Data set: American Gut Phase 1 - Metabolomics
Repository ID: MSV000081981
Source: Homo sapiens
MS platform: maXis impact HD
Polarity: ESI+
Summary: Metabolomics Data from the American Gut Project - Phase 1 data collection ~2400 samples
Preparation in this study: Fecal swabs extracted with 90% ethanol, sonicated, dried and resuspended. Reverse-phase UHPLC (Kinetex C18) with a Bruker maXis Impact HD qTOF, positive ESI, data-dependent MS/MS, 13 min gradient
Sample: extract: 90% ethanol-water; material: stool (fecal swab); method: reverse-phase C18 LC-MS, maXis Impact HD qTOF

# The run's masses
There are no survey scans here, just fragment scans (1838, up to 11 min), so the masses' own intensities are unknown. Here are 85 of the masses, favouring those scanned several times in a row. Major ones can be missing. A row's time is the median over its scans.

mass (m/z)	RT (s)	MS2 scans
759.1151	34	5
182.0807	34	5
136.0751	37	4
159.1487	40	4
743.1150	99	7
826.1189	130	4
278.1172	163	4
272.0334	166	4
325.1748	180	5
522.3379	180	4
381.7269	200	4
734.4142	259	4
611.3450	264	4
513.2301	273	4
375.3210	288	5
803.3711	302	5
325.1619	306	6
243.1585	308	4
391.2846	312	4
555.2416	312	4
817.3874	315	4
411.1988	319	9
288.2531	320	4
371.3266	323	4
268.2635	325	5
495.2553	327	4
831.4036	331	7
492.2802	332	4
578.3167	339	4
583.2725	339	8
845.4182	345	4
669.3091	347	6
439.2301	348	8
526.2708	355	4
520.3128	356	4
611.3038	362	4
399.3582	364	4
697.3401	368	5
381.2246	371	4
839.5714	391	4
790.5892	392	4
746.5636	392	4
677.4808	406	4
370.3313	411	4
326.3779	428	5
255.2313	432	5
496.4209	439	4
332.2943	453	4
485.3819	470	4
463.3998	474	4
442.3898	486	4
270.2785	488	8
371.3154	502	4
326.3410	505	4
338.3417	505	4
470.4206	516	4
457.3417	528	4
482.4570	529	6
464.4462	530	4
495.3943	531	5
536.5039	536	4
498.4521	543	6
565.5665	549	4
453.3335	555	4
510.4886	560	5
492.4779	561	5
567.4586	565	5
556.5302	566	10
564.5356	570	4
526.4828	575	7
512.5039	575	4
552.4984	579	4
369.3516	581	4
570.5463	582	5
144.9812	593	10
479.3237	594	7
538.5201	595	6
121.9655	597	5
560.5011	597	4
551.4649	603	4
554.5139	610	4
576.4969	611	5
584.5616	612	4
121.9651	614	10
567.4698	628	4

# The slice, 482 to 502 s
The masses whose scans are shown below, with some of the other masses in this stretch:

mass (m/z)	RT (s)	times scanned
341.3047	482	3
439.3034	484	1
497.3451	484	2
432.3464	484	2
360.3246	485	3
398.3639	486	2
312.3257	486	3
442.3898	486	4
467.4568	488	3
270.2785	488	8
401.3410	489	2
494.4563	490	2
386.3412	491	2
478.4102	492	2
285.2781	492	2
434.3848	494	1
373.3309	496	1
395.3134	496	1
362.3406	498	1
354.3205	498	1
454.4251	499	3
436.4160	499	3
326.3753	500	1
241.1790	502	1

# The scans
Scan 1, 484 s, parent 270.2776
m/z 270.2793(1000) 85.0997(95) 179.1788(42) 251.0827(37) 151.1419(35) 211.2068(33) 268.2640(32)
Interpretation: The ion is C17H36NO+. A better scan would help confirm this.

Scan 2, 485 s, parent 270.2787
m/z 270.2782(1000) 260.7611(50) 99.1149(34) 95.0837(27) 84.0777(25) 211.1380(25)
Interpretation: Tentative composition C17H36NO+.

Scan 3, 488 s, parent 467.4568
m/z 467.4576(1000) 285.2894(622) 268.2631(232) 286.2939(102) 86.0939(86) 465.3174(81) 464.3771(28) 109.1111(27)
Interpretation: Candidate ion formulas, none certain: C29H59N2O2+, score 0.19.

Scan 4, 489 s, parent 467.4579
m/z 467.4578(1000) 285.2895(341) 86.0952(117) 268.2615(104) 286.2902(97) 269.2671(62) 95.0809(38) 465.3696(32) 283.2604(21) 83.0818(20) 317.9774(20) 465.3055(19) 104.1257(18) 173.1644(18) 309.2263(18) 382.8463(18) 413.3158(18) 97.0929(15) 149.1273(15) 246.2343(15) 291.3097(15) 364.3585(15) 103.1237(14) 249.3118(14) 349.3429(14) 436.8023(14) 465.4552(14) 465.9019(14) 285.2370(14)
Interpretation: Candidate ion formulas, none certain: C29H59N2O2+, score 0.20. Low-mass fragments fit 173.1644 C9H21N2O+, 86.0952 C5H12N+.

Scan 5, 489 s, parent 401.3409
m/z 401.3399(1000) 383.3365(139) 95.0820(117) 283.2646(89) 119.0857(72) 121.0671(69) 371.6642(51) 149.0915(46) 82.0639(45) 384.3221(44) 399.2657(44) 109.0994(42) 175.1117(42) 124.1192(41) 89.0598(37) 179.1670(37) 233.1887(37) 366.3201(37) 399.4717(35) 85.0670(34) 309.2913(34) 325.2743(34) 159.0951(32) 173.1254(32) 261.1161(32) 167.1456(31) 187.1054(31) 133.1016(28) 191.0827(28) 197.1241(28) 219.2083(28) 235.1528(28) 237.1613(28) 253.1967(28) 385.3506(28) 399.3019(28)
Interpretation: Tentative composition C27H45O2+.

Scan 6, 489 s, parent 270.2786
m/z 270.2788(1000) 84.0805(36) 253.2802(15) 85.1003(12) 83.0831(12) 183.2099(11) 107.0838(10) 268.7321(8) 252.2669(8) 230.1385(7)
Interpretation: The ion is C17H36NO+. (p = 0.99).
Peak assignments:
- 270.2788 = precursor
- 252.2669 = C17H34N+ loss of H2O
- 183.2099 = C13H27+ loss of C4H9NO
- 85.1003 = C6H13+
- 84.0805 = C5H10N+
Ranked candidates for C17H35NO [M+H]+:
- 2-methyl-1-piperidin-2-ylundecan-2-ol, CCCCCCCCCC(C)(O)CC1CCCCN1, p=13%
- 1-aminoheptadec-3-en-2-ol, CCCCCCCCCCCCCC=CC(O)CN, p=4%
- other, p=83%

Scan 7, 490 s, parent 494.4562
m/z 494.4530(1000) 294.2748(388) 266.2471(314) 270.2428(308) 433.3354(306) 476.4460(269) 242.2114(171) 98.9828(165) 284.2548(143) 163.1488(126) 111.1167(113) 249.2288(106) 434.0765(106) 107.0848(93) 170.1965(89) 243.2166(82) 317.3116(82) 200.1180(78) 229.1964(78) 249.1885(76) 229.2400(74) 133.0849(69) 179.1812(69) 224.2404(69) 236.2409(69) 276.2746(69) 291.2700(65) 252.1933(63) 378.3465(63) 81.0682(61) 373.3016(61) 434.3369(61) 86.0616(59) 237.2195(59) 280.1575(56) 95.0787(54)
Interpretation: Tentative composition C31H60NO3+.

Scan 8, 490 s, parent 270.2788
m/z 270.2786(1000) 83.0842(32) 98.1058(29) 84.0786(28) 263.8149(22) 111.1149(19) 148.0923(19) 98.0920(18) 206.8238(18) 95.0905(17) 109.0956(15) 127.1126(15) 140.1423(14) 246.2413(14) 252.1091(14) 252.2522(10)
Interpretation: Tentative composition C17H36NO+.

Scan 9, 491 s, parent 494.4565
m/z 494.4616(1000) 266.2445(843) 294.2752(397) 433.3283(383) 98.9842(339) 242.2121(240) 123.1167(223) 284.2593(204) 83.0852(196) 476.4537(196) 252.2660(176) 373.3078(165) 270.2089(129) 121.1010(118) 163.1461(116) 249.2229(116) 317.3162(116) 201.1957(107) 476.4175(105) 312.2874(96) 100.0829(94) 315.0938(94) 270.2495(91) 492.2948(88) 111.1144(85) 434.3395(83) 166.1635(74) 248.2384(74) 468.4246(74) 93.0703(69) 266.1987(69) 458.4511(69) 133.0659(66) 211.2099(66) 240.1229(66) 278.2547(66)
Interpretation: Low-mass fragments fit 123.1167 C9H15+, 121.1010 C9H13+, 93.0703 C7H9+, 83.0852 C6H11+.

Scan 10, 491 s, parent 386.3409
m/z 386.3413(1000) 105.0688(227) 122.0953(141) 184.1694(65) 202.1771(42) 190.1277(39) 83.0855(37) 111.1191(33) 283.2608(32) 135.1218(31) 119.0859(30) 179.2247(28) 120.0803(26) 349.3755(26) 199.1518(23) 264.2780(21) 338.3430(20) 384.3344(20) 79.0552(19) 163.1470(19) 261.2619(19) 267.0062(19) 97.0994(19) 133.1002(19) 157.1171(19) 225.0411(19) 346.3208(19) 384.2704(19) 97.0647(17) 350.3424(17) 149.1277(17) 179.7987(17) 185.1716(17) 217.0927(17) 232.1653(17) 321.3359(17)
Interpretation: C26H44NO+; most likely C26H43NO as [M+H]+. No structure assigned. (p = 0.75).
Peak assignments:
- 184.1694 = C11H22NO+
- 163.1470 = C12H19+
- 133.1002 = C10H13+
- 122.0953 = C8H12N+
- 120.0803 = C8H10N+
- 105.0688 = C8H9+
- 97.0647 = C6H9O+
- 83.0855 = C6H11+

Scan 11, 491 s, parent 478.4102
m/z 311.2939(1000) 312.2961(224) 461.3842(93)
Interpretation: The ion is C26H56NO6+. Some main peaks are unassigned, so the spectrum may be mixed.

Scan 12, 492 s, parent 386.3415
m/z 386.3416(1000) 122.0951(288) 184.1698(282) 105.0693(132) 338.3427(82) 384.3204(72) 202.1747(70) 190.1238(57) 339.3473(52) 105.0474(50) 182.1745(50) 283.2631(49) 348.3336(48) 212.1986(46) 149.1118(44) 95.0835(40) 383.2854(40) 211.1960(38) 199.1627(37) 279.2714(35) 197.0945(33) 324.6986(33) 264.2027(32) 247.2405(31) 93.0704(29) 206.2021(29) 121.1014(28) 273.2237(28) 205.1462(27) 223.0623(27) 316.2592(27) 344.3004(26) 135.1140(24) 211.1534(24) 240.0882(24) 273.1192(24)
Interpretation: C26H44NO+; most likely C26H43NO as [M+H]+. No structure assigned.

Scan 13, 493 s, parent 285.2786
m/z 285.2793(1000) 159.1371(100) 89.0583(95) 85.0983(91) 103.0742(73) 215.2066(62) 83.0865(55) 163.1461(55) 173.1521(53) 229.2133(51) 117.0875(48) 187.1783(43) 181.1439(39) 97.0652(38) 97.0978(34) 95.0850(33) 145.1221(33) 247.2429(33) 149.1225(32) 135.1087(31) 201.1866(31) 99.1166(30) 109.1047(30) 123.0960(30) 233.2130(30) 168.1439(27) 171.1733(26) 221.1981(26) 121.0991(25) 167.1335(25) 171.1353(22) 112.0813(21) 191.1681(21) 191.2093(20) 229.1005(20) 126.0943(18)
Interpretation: Low-mass fragments fit 145.1221 C8H17O2+, 99.1166 C7H15+, 89.0583 C4H9O2+.

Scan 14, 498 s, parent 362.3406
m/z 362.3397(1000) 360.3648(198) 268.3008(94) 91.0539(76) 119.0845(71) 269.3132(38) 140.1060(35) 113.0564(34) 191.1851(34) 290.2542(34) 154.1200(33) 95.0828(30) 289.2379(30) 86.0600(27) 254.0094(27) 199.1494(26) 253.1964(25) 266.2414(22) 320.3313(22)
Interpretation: Tentative composition C24H44NO+. A better scan would help confirm this.

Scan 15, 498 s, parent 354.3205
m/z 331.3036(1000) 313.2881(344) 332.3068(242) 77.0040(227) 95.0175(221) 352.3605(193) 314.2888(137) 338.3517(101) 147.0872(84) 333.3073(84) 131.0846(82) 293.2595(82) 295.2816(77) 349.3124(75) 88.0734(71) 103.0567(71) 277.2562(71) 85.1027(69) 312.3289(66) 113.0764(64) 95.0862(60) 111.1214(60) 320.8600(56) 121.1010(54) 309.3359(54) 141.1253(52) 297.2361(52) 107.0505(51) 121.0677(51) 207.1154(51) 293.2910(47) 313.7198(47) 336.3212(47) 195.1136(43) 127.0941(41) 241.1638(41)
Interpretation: Low-mass fragments fit 131.0846 C10H11+, 121.1010 C9H13+.

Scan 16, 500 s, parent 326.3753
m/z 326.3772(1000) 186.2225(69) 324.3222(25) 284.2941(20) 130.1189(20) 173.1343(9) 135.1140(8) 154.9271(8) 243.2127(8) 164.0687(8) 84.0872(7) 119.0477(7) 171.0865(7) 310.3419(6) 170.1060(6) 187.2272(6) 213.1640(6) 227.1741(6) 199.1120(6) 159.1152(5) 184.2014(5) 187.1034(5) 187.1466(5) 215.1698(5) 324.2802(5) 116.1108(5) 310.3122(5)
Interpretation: Tentative composition C22H48N+. A better scan would help confirm this.

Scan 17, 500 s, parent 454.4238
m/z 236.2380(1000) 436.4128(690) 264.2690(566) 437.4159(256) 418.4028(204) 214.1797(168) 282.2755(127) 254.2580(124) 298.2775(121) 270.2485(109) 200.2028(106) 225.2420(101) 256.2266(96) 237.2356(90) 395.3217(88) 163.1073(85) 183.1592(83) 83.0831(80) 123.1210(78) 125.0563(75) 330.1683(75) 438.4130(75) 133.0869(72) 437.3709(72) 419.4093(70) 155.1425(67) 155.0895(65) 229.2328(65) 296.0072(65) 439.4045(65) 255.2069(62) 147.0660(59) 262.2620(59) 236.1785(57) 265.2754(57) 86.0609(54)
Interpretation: ceramide; Cer 28:1;O2; C28H55NO3; [M+H]+. Only the total of carbons and double bonds is known.
Peak assignments:
- 436.4128 = C28H54NO2+ loss of H2O
- 418.4028 = C28H52NO+ loss of 2 H2O
- 256.2266 = C15H30NO2+
- 214.1797 = C12H24NO2+
- 155.1425 = C10H19O+

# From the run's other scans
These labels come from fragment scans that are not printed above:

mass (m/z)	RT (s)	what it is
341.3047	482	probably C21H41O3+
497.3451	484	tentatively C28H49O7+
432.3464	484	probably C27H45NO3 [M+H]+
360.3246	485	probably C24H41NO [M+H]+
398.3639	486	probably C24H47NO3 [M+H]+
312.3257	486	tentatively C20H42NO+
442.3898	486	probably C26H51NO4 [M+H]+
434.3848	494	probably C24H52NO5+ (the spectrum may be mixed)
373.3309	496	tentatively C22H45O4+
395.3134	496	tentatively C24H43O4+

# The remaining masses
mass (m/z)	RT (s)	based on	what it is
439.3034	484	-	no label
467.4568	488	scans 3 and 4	no label
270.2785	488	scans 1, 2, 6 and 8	probably C17H36NO+
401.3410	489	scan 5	tentatively C27H45O2+
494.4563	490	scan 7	tentatively C31H60NO3+
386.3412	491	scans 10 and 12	probably C26H43NO [M+H]+
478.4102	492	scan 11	probably C26H56NO6+ (the spectrum may be mixed)
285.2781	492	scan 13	no label
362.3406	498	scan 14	tentatively C24H44NO+
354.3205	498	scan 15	no label
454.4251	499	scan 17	Cer 28:1;O2, C28H55NO3 [M+H]+
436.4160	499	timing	probably [M+H-H2O]+ of the molecule that gives 454.4251 (Cer 28:1;O2)
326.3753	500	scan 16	tentatively C22H48N+
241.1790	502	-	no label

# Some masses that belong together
- At 499 s, 2 masses probably come from one molecule, Cer 28:1;O2 (C28H55NO3): 454.4251 [M+H]+ and 436.4160 [M+H-H2O]+.